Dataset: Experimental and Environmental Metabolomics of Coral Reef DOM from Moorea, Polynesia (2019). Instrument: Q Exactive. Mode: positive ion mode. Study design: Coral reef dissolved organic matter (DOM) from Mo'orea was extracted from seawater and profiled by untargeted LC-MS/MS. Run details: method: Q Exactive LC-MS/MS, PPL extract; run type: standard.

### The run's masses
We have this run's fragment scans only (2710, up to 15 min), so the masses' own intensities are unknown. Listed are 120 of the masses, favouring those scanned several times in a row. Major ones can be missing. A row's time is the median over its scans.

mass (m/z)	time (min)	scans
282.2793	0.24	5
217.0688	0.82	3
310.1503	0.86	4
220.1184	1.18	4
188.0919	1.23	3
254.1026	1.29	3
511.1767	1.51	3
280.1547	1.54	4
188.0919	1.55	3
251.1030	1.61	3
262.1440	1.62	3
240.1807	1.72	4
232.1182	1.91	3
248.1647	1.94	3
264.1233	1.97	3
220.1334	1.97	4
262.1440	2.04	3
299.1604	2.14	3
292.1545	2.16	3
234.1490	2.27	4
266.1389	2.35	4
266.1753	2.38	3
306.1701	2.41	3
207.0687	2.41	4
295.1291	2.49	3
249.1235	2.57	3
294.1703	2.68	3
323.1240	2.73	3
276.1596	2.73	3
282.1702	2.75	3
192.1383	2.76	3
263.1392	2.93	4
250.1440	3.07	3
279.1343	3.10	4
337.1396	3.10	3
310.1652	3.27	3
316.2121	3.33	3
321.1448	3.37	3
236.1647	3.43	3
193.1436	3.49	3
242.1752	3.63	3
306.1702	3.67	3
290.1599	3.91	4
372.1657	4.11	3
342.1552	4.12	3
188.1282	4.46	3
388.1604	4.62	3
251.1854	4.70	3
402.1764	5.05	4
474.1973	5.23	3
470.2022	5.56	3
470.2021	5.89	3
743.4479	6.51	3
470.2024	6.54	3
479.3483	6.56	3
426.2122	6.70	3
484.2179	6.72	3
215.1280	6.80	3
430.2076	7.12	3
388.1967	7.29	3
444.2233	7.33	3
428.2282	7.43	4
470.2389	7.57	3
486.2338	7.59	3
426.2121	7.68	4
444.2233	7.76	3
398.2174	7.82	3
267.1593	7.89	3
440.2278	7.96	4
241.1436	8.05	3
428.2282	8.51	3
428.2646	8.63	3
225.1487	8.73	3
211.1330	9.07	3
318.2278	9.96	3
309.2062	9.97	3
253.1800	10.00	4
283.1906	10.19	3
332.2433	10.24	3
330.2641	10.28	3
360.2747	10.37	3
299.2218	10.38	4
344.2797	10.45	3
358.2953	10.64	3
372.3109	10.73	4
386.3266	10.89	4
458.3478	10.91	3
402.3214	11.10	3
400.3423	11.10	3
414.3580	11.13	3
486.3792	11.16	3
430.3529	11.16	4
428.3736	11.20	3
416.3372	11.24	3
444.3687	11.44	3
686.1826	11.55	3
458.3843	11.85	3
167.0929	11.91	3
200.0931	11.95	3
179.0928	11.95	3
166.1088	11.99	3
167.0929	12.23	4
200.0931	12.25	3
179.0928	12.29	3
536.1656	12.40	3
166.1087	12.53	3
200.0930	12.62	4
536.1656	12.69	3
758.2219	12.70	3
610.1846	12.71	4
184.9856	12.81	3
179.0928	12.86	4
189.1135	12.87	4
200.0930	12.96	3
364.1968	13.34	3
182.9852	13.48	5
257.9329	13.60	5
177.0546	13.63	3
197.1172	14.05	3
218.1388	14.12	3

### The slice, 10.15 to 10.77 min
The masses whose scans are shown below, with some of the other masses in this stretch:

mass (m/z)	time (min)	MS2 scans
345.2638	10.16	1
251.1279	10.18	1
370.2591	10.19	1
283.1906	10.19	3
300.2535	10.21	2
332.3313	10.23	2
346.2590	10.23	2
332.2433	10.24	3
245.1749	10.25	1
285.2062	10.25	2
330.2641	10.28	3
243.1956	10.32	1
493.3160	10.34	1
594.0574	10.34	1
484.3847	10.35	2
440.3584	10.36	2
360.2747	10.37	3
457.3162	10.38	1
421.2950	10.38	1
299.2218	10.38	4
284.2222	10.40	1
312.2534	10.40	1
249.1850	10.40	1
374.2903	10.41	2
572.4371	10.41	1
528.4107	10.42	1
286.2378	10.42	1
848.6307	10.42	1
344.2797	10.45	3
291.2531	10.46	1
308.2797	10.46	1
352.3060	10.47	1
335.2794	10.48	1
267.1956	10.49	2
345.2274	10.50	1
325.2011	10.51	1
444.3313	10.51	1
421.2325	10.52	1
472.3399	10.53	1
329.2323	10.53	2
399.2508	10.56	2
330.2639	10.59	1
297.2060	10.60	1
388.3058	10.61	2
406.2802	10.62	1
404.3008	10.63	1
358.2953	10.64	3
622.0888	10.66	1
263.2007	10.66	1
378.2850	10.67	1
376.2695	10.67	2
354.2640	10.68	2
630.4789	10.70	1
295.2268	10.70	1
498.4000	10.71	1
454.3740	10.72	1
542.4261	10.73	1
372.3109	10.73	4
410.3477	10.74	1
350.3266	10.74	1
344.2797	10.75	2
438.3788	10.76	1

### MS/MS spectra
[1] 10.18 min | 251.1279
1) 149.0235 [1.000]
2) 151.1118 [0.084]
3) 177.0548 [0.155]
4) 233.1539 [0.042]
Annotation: Ion C14H19O4+, likely [M+H]+ of C14H18O4; structure open. Likely class: Benzene and substituted derivatives.
Peaks:
149.0235: C8H5O3+
151.1118: C10H15O+
177.0548: C10H9O3+ (C4H10O lost)

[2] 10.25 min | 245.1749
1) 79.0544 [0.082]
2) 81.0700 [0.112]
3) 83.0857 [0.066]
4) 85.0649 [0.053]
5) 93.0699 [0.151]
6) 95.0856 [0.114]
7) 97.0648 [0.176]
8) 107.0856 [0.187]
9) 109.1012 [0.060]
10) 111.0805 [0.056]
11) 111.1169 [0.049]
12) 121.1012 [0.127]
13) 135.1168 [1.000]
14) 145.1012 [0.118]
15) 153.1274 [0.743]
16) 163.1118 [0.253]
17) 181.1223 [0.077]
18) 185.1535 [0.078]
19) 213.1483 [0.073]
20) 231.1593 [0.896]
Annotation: Ion C13H25O4+, likely [M+H]+ of C13H24O4; structure open. Likely class: Fatty Acyls.
Possible structures for C13H24O4 [M+H]+ (probability):
Dimethyl undecanedioate, COC(=O)CCCCCCCCCC(=O)OC: 0.14
12-methoxy-12-oxododecanoic acid, COC(=O)CCCCCCCCCCC(=O)O: 0.04
something else: 0.82
Peaks:
79.0544: C6H7+
81.0700: C6H9+
83.0857: C6H11+
85.0649: C5H9O+
93.0699: C7H9+
95.0856: C7H11+
97.0648: C6H9O+
107.0856: C8H11+
109.1012: C8H13+
111.0805: C7H11O+
111.1169: C8H15+
121.1012: C9H13+
135.1168: C10H15+
145.1012: C11H13+
153.1274: C10H17O+ (C3H8O3 lost)
163.1118: C11H15O+
181.1223: C11H17O2+
185.1535: C11H21O2+ (C2H4O2 lost)
213.1483: C12H21O3+ (CH4O lost)
231.1593: C12H23O4+ (CH2 lost)

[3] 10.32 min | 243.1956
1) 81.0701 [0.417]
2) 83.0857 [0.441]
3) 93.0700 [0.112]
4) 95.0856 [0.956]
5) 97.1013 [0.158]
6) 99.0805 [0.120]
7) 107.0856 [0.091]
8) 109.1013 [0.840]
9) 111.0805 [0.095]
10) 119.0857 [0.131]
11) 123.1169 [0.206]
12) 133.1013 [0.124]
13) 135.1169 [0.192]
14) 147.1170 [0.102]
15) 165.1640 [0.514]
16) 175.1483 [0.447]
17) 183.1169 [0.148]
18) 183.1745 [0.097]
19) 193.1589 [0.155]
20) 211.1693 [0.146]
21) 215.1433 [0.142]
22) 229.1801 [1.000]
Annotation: Ion C14H27O3+, likely [M+H]+ of C14H26O3; structure open.
Possible structures for C14H26O3 [M+H]+ (probability):
methyl 11-oxotridecanoate, CCC(=O)CCCCCCCCCC(=O)OC: 0.14
something else: 0.86
Peaks:
81.0701: C6H9+
83.0857: C6H11+
93.0700: C7H9+
95.0856: C7H11+
97.1013: C7H13+
99.0805: C6H11O+
107.0856: C8H11+
109.1013: C8H13+
111.0805: C7H11O+
119.0857: C9H11+
123.1169: C9H15+
133.1013: C10H13+
147.1170: C11H15+
165.1640: C12H21+ (C2H6O3 lost)
175.1483: C13H19+
183.1745: C12H23O+ (C2H4O2 lost)
193.1589: C13H21O+
211.1693: C13H23O2+ (CH4O lost)
229.1801: C13H25O3+ (CH2 lost)

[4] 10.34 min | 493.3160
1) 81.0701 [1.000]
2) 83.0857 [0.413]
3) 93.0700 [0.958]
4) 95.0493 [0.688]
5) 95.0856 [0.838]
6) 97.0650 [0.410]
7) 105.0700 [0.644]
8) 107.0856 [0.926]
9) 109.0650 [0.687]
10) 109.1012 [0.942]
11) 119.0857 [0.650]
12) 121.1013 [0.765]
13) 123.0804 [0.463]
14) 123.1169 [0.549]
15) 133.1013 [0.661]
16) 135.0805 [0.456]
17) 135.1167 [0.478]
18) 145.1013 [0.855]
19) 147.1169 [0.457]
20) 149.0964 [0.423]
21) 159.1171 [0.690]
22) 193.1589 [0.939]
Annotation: The ion is C28H45O7+.
Peaks:
81.0701: C6H9+
83.0857: C6H11+
93.0700: C7H9+
95.0493: C6H7O+
95.0856: C7H11+
97.0650: C6H9O+
105.0700: C8H9+
107.0856: C8H11+
109.0650: C7H9O+
109.1012: C8H13+
119.0857: C9H11+
121.1013: C9H13+
123.0804: C8H11O+
123.1169: C9H15+
133.1013: C10H13+
135.0805: C9H11O+
135.1167: C10H15+
145.1013: C11H13+
147.1169: C11H15+
149.0964: C10H13O+
159.1171: C12H15+
193.1589: C13H21O+

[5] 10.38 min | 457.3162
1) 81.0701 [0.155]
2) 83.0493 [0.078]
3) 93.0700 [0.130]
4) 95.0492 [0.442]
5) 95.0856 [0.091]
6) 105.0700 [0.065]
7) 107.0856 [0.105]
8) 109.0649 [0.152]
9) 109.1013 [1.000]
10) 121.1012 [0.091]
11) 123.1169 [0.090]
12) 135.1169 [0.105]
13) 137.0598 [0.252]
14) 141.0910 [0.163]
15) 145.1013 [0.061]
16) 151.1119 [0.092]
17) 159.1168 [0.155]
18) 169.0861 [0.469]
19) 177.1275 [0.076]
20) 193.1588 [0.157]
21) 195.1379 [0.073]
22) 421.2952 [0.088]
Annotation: Best ion formula, uncertain: C25H45O7+.
Peaks:
81.0701: C6H9+
83.0493: C5H7O+
93.0700: C7H9+
95.0492: C6H7O+
95.0856: C7H11+
105.0700: C8H9+
107.0856: C8H11+
109.0649: C7H9O+
109.1013: C8H13+
121.1012: C9H13+
123.1169: C9H15+
135.1169: C10H15+
137.0598: C8H9O2+
141.0910: C8H13O2+
145.1013: C11H13+
151.1119: C10H15O+
159.1168: C12H15+
169.0861: C9H13O3+
177.1275: C12H17O+
193.1588: C13H21O+
195.1379: C12H19O2+
421.2952: C25H41O5+ (2 H2O lost)

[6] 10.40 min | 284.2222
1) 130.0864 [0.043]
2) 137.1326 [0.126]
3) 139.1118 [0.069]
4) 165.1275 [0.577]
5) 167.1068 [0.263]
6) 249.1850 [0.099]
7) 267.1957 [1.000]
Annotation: The ion is C16H30NO3+.
Peaks:
137.1326: C10H17+
139.1118: C9H15O+
165.1275: C11H17O+
167.1068: C10H15O2+
249.1850: C16H25O2+ (H2O + NH3 lost)
267.1957: C16H27O3+ (NH3 lost)

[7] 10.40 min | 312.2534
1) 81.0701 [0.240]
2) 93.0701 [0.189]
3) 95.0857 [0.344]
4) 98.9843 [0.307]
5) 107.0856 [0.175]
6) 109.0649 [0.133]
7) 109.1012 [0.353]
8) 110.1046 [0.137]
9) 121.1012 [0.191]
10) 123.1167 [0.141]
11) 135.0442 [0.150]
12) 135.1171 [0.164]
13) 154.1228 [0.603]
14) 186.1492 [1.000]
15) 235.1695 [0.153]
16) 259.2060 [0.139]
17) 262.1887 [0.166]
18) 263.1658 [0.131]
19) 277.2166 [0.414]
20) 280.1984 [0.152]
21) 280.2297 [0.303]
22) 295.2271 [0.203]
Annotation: The ion is C18H34NO3+.
Possible structures for C18H33NO3 [M+H]+ (probability):
2-[1-[(nonanoylamino)methyl]cyclohexyl]acetic acid, CCCCCCCCC(=O)NCC1(CC(=O)O)CCCCC1: 0.10
something else: 0.90
Peaks:
81.0701: C6H9+
93.0701: C7H9+
95.0857: C7H11+
107.0856: C8H11+
109.0649: C7H9O+
109.1012: C8H13+
121.1012: C9H13+
123.1167: C9H15+
135.0442: C8H7O2+
135.1171: C10H15+
154.1228: C9H16NO+
186.1492: C10H20NO2+
235.1695: C15H23O2+
259.2060: C18H27O+ (2 H2O + NH3 lost)
277.2166: C18H29O2+ (H2O + NH3 lost)
295.2271: C18H31O3+ (NH3 lost)

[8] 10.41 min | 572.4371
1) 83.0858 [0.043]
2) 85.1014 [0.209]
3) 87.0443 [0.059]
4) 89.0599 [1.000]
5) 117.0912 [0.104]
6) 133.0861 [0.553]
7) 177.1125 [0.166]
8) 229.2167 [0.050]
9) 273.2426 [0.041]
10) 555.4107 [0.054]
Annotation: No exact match. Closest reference: Polidocanol, CCCCCCCCCCCCOCCOCCOCCOCCOCCOCCOCCOCCOCCO ([M+NH4]+ 600.4681), shifted by -28.0313 (-C2H4). (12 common, 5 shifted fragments) So [M+NH4]+ of C28H58O10. The scaffold is a hypothesis.
Peaks:
83.0858: C6H11+
85.1014: C6H13+
87.0443: C4H7O2+
89.0599: C4H9O2+
117.0912: C6H13O2+
133.0861: C6H13O3+
177.1125: C8H17O4+
229.2167: C14H29O2+
273.2426: C16H33O3+
555.4107: C28H59O10+ (NH3 lost)

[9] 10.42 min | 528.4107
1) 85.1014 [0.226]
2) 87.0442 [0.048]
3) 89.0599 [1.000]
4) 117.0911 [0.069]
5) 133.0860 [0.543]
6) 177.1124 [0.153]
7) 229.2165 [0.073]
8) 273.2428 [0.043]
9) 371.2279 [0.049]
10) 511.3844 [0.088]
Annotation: Ion C26H58NO9+, likely [M+NH4]+ of C26H54O9; structure open. Likely class: Organooxygen compounds.
Possible structures for C26H54O9 [M+NH4]+ (probability):
CCCCCCCCCCOCCOCCOCCOCCOCCOCCOCCOCCO: 0.46
CC(C)CCCCCCCOCCOCCOCCOCCOCCOCCOCCOCCO: 0.05
something else: 0.49
Peaks:
85.1014: C6H13+
87.0442: C4H7O2+
89.0599: C4H9O2+
117.0911: C6H13O2+
133.0860: C6H13O3+
177.1124: C8H17O4+
229.2165: C14H29O2+
273.2428: C16H33O3+
371.2279: C16H35O9+
511.3844: C26H55O9+ (NH3 lost)

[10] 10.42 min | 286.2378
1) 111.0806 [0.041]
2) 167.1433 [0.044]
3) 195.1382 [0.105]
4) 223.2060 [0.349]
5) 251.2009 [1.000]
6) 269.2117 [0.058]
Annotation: The ion is C16H32NO3+.
Peaks:
111.0806: C7H11O+
167.1433: C11H19O+
223.2060: C15H27O+ (CH5NO2 lost)
251.2009: C16H27O2+ (H2O + NH3 lost)
269.2117: C16H29O3+ (NH3 lost)

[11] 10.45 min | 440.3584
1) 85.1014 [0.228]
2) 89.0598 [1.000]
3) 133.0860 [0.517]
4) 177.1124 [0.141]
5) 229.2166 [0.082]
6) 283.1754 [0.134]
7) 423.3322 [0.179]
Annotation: Ion C22H50NO7+, likely [M+NH4]+ of C22H46O7; structure open. Likely class: Organooxygen compounds.
Possible structures for C22H46O7 [M+NH4]+ (probability):
CCCCCCCCCCOCCOCCOCCOCCOCCOCCO: 0.45
CC(C)CCCCCCCOCCOCCOCCOCCOCCOCCO: 0.06
something else: 0.49
Peaks:
85.1014: C6H13+
89.0598: C4H9O2+
133.0860: C6H13O3+
177.1124: C8H17O4+
229.2166: C14H29O2+
283.1754: C12H27O7+
423.3322: C22H47O7+ (NH3 lost)

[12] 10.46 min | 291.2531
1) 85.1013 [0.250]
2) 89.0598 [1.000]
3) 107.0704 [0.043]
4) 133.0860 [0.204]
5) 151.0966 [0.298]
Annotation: The ion is C16H35O4+. Likely class: Organooxygen compounds.
Peaks:
85.1013: C6H13+
107.0704: C4H11O3+
151.0966: C6H15O4+

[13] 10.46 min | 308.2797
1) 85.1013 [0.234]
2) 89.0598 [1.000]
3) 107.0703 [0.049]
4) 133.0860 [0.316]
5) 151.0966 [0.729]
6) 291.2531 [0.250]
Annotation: Tentatively 2-[2-(2-decoxyethoxy)ethoxy]ethanol, CCCCCCCCCCOCCOCCOCCO or a related isomer (C16H34O4, [M+NH4]+). Likely class: Organooxygen compounds.
Peaks:
85.1013: C6H13+
107.0703: C4H11O3+
151.0966: C6H15O4+
291.2531: C16H35O4+ (NH3 lost)

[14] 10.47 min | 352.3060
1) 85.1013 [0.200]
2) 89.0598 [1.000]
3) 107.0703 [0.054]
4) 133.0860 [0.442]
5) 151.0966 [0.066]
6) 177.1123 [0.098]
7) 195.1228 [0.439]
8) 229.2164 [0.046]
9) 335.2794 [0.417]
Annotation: Ion C18H42NO5+, likely [M+NH4]+ of C18H38O5; structure open. Likely class: Organooxygen compounds.
Possible structures for C18H38O5 [M+NH4]+ (probability):
2-[2-[2-(2-decoxyethoxy)ethoxy]ethoxy]ethanol, CCCCCCCCCCOCCOCCOCCOCCO: 0.37
2-[2-[2-[2-(8-methylnonoxy)ethoxy]ethoxy]ethoxy]ethanol, CC(C)CCCCCCCOCCOCCOCCOCCO: 0.05
something else: 0.58
Peaks:
85.1013: C6H13+
107.0703: C4H11O3+
151.0966: C6H15O4+
195.1228: C8H19O5+
335.2794: C18H39O5+ (NH3 lost)

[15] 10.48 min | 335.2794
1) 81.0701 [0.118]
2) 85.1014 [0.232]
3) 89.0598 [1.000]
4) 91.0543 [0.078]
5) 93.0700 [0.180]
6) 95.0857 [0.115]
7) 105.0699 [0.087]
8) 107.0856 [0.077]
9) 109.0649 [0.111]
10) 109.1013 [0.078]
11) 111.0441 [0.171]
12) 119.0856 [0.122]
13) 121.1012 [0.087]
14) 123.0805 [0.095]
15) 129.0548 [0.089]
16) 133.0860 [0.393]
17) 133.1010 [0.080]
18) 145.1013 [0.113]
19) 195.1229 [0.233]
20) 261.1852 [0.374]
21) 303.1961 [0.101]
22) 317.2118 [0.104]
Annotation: Appears at about the same time as scan 14, and the two masses fit one molecule, C18H38O5, as [M+NH4]+ there and [M+H]+ here. That would make the ion C18H39O5+.
Possible structures for C18H38O5 [M+H]+ (probability):
2-[2-[2-(2-decoxyethoxy)ethoxy]ethoxy]ethanol, CCCCCCCCCCOCCOCCOCCOCCO: 0.20
something else: 0.80
Peaks:
81.0701: C6H9+
85.1014: C6H13+
91.0543: C7H7+
93.0700: C7H9+
95.0857: C7H11+
105.0699: C8H9+
107.0856: C8H11+
109.0649: C7H9O+
109.1013: C8H13+
111.0441: C6H7O2+
119.0856: C9H11+
121.1012: C9H13+
123.0805: C8H11O+
129.0548: C6H9O3+
133.1010: C10H13+
145.1013: C11H13+
195.1229: C8H19O5+

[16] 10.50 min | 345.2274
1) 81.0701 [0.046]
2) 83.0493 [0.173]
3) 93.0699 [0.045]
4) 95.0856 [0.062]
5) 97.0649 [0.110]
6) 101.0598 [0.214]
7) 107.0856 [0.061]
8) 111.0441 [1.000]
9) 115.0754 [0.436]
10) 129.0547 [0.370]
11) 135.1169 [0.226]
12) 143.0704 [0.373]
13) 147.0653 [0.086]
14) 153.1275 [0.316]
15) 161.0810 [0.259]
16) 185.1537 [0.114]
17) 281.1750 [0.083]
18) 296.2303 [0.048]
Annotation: Ion C18H33O6+, likely [M+H]+ of C18H32O6; structure open. Likely class: Fatty Acyls.
Peaks:
81.0701: C6H9+
83.0493: C5H7O+
93.0699: C7H9+
95.0856: C7H11+
97.0649: C6H9O+
101.0598: C5H9O2+
107.0856: C8H11+
111.0441: C6H7O2+
115.0754: C6H11O2+
129.0547: C6H9O3+
135.1169: C10H15+
143.0704: C7H11O3+
147.0653: C6H11O4+
153.1275: C10H17O+
161.0810: C7H13O4+
185.1537: C11H21O2+
281.1750: C16H25O4+

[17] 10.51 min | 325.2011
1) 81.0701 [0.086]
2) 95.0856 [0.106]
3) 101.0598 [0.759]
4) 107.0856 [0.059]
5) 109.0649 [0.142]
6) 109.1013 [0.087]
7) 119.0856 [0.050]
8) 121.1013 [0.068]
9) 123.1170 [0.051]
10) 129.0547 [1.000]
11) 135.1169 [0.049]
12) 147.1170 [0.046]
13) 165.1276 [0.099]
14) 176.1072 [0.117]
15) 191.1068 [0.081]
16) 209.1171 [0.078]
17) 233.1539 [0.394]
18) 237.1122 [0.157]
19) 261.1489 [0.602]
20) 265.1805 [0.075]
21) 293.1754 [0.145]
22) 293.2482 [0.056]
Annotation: The ion is C18H29O5+.
Peaks:
81.0701: C6H9+
95.0856: C7H11+
101.0598: C5H9O2+
107.0856: C8H11+
109.0649: C7H9O+
109.1013: C8H13+
119.0856: C9H11+
121.1013: C9H13+
123.1170: C9H15+
129.0547: C6H9O3+
135.1169: C10H15+
147.1170: C11H15+
165.1276: C11H17O+
191.1068: C12H15O2+
209.1171: C12H17O3+
233.1539: C15H21O2+ (C3H8O3 lost)
237.1122: C13H17O4+ (C5H12O lost)
261.1489: C16H21O3+
265.1805: C16H25O3+ (C2H4O2 lost)
293.1754: C17H25O4+ (CH4O lost)

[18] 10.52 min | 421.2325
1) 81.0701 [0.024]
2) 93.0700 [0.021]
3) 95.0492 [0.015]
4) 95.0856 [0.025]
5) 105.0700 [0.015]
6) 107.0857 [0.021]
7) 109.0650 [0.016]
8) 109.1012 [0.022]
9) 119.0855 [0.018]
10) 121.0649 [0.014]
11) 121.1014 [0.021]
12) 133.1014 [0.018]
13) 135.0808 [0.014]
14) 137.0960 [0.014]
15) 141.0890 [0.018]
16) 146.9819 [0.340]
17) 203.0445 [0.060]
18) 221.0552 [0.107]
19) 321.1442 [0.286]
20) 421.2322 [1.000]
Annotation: Ion C18H39NaO7P+, likely [M+Na]+ of C18H39O7P; structure open. Likely class: Organic phosphoric acids and derivatives.
Possible structures for C18H39O7P [M+Na]+ (probability):
Tri(butoxyethyl)phosphate, CCCCOCCOP(=O)(OCCOCCCC)OCCOCCCC: 0.16
something else: 0.84
Peaks:
81.0701: C6H9+
93.0700: C7H9+
95.0492: C6H7O+
95.0856: C7H11+
105.0700: C8H9+
107.0857: C8H11+
109.0650: C7H9O+
109.1012: C8H13+
119.0855: C9H11+
121.0649: C8H9O+
121.1014: C9H13+
133.1014: C10H13+
135.0808: C9H11O+
137.0960: C9H13O+
141.0890: C6H14NaO2+
146.9819: C2H5NaO4P+
203.0445: C6H13NaO4P+
221.0552: C6H15NaO5P+
321.1442: C12H27NaO6P+
421.2322: C18H39NaO7P+ precursor

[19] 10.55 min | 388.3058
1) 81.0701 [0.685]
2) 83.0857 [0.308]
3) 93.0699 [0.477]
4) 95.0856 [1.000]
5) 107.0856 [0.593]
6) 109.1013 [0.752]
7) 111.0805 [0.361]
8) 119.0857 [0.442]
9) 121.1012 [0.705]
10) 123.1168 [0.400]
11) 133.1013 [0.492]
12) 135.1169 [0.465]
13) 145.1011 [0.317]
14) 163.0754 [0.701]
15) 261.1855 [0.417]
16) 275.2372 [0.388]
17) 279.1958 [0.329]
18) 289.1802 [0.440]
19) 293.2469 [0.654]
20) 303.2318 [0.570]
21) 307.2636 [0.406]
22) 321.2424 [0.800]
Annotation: Ion C21H42NO5+, likely [M+NH4]+ of C21H38O5; structure open.
Peaks:
81.0701: C6H9+
83.0857: C6H11+
93.0699: C7H9+
95.0856: C7H11+
107.0856: C8H11+
109.1013: C8H13+
111.0805: C7H11O+
119.0857: C9H11+
121.1012: C9H13+
123.1168: C9H15+
133.1013: C10H13+
135.1169: C10H15+
145.1011: C11H13+
163.0754: C10H11O2+
275.2372: C19H31O+
293.2469: C19H33O2+
303.2318: C20H31O2+
307.2636: C20H35O2+
321.2424: C20H33O3+

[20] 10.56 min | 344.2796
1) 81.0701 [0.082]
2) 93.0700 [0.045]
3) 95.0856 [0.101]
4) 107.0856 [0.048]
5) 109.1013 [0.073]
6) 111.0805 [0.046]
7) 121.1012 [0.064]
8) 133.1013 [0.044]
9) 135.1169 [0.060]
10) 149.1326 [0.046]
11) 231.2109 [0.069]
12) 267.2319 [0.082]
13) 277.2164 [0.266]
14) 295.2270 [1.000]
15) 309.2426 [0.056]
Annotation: The ion is C19H38NO4+. Likely class: Fatty Acyls.
Peaks:
81.0701: C6H9+
93.0700: C7H9+
95.0856: C7H11+
107.0856: C8H11+
109.1013: C8H13+
111.0805: C7H11O+
121.1012: C9H13+
133.1013: C10H13+
135.1169: C10H15+
149.1326: C11H17+
231.2109: C17H27+
267.2319: C17H31O2+ (C2H7NO2 lost)
277.2164: C18H29O2+
295.2270: C18H31O3+
309.2426: C19H33O3+ (H2O + NH3 lost)

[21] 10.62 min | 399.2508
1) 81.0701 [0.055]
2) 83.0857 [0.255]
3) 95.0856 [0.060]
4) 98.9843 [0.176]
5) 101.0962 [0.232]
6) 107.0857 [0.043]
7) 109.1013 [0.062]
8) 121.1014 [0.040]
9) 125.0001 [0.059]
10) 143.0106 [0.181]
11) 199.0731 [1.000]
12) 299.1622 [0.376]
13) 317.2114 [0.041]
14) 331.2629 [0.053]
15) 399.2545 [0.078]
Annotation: Appears at about the same time as scan 18, and together they fit one molecule, C18H39O7P, as [M+Na]+ there and [M+H]+ here. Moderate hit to Tri(butoxyethyl)phosphate, CCCCOCCOP(=O)(OCCOCCCC)OCCOCCCC; C18H39O7P as [M+H]+. The formula is firmer than the structure. Compound class: Organic phosphoric acids and derivatives.
Peaks:
83.0857: C6H11+
98.9843: H4O4P+
101.0962: C6H13O+
125.0001: C2H6O4P+
143.0106: C2H8O5P+
199.0731: C6H16O5P+
299.1622: C12H28O6P+
399.2545: C18H40O7P+ precursor

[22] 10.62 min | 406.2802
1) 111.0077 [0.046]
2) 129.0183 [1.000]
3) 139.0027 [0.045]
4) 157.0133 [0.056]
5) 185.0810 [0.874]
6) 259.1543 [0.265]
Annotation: Ion C20H40NO7+, likely [M+NH4]+ of C20H36O7; structure open. Likely class: Carboxylic acids and derivatives.
Possible structures for C20H36O7 [M+NH4]+ (probability):
CCCCCCOC(=O)C(O)(CC(=O)OCCCC)CC(=O)OCCCC: 0.28
CCCCCCOC(=O)CC(O)(CC(=O)OCCCC)C(=O)OCCCC (in silico): 0.15
tributyl 2-ethoxypropane-1,2,3-tricarboxylate, CCCCOC(=O)CC(CC(=O)OCCCC)(OCC)C(=O)OCCCC: 0.04
something else: 0.53
Peaks:
111.0077: C5H3O3+
129.0183: C5H5O4+
157.0133: C6H5O5+
185.0810: C9H13O4+
259.1543: C13H23O5+

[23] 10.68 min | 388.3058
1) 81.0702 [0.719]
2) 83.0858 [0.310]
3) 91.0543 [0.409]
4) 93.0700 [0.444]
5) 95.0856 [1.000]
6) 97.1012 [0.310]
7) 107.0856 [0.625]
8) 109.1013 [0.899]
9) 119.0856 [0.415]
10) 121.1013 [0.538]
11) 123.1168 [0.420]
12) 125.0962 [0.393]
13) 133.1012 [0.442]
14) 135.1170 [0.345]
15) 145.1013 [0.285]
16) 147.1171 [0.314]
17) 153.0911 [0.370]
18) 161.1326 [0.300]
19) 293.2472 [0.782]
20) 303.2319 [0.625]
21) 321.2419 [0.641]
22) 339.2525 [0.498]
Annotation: Ion C21H42NO5+, likely [M+NH4]+ of C21H38O5; structure open.
Peaks:
81.0702: C6H9+
83.0858: C6H11+
91.0543: C7H7+
93.0700: C7H9+
95.0856: C7H11+
97.1012: C7H13+
107.0856: C8H11+
109.1013: C8H13+
119.0856: C9H11+
121.1013: C9H13+
123.1168: C9H15+
125.0962: C8H13O+
133.1012: C10H13+
135.1170: C10H15+
145.1013: C11H13+
147.1171: C11H15+
153.0911: C9H13O2+
161.1326: C12H17+
293.2472: C19H33O2+
303.2319: C20H31O2+
321.2419: C20H33O3+
339.2525: C20H35O4+

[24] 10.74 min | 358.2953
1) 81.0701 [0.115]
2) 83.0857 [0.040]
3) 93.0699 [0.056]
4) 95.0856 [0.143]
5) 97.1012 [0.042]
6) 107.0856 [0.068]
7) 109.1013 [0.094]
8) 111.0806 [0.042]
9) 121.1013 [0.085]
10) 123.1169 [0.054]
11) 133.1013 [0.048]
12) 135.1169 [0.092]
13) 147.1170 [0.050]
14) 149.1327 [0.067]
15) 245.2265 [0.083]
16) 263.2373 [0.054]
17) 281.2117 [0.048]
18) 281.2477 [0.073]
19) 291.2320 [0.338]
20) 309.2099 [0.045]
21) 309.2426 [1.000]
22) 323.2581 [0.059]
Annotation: The ion is C20H40NO4+.
Peaks:
81.0701: C6H9+
83.0857: C6H11+
93.0699: C7H9+
95.0856: C7H11+
97.1012: C7H13+
107.0856: C8H11+
109.1013: C8H13+
111.0806: C7H11O+
121.1013: C9H13+
123.1169: C9H15+
133.1013: C10H13+
135.1169: C10H15+
147.1170: C11H15+
149.1327: C11H17+
245.2265: C18H29+
263.2373: C18H31O+
281.2117: C17H29O3+
281.2477: C18H33O2+ (C2H7NO2 lost)
291.2320: C19H31O2+
309.2426: C19H33O3+
323.2581: C20H35O3+ (H2O + NH3 lost)

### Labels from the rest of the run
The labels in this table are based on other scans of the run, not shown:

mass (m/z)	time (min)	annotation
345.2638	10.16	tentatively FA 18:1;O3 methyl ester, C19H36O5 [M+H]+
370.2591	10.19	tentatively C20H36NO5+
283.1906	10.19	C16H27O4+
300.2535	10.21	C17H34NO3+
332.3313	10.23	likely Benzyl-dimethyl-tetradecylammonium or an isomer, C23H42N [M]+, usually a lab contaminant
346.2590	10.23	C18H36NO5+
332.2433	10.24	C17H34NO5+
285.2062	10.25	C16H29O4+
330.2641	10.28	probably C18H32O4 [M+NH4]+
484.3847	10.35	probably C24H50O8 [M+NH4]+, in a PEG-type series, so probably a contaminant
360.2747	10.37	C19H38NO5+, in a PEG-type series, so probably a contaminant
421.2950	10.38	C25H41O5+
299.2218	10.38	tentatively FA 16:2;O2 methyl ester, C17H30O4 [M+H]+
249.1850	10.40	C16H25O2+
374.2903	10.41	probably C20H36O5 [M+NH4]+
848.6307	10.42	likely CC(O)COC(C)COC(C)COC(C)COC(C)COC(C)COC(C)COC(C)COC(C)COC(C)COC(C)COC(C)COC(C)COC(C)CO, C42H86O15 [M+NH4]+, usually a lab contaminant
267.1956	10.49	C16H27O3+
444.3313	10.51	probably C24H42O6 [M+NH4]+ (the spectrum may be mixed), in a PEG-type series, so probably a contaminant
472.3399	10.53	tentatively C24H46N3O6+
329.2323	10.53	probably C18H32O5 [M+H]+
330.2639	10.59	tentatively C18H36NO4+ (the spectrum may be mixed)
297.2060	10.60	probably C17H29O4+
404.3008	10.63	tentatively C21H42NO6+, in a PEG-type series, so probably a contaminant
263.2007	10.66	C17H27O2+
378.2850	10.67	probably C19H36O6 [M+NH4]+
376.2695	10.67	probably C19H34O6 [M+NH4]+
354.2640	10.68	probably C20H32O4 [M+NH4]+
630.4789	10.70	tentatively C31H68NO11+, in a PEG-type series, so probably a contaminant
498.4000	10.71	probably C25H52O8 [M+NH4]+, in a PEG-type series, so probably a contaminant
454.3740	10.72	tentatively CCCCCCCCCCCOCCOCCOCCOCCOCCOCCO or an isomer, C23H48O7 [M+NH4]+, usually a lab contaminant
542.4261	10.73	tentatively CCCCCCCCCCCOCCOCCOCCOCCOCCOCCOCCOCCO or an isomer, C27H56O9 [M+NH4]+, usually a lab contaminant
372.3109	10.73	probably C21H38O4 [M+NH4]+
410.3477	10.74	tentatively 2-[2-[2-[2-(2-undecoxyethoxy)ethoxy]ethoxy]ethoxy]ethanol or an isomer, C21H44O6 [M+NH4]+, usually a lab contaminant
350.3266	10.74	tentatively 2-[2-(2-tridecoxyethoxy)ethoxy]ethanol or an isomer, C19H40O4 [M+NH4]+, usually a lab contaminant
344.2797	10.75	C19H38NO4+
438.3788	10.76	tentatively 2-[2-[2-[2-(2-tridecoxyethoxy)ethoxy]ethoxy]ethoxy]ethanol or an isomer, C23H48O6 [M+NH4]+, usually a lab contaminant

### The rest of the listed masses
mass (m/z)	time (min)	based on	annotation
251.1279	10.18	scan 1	probably C14H18O4 [M+H]+
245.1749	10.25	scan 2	probably C13H24O4 [M+H]+
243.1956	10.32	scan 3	probably C14H26O3 [M+H]+
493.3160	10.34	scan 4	C28H45O7+
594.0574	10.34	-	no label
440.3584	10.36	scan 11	probably C22H46O7 [M+NH4]+, in a PEG-type series, so probably a contaminant
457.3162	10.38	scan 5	tentatively C25H45O7+
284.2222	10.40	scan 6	C16H30NO3+
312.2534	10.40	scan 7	C18H34NO3+, in a PEG-type series, so probably a contaminant
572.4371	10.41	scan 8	probably C28H58O10 [M+NH4]+, in a PEG-type series, so probably a contaminant
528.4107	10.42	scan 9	probably C26H54O9 [M+NH4]+, in a PEG-type series, so probably a contaminant
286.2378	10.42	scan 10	C16H32NO3+
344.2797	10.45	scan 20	C19H38NO4+
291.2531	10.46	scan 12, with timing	probably [M+H]+ of the molecule that gives 308.2797 (tentatively 2-[2-(2-decoxyethoxy)ethoxy]ethanol or an isomer), usually a lab contaminant
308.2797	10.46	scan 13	tentatively 2-[2-(2-decoxyethoxy)ethoxy]ethanol or an isomer, C16H34O4 [M+NH4]+, usually a lab contaminant
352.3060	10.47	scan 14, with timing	probably [M+NH4]+ of the molecule that gives 335.2794 (C18H38O5)
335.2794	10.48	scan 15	probably C18H38O5 [M+H]+
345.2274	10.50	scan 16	probably C18H32O6 [M+H]+
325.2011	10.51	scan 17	C18H29O5+
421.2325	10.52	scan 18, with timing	probably [M+Na]+ of the molecule that gives 399.2508 (tentatively Tri(butoxyethyl)phosphate or an isomer), usually a lab contaminant
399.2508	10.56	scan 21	tentatively Tri(butoxyethyl)phosphate or an isomer, C18H39O7P [M+H]+, usually a lab contaminant
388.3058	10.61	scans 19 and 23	probably C21H38O5 [M+NH4]+
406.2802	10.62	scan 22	probably C20H36O7 [M+NH4]+
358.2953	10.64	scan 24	C20H40NO4+
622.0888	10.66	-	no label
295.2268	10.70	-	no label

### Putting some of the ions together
- At 10.46 min, 2 masses probably come from one molecule, tentatively 2-[2-(2-decoxyethoxy)ethoxy]ethanol or an isomer (C16H34O4), usually a lab contaminant: 308.2797 [M+NH4]+ and 291.2531 [M+H]+.
- At 10.48 min, 2 masses probably come from one molecule, C18H38O5: 335.2794 [M+H]+ and 352.3060 [M+NH4]+.
- At 10.56 min, 2 masses probably come from one molecule, tentatively Tri(butoxyethyl)phosphate or an isomer (C18H39O7P), usually a lab contaminant: 399.2508 [M+H]+ and 421.2325 [M+Na]+.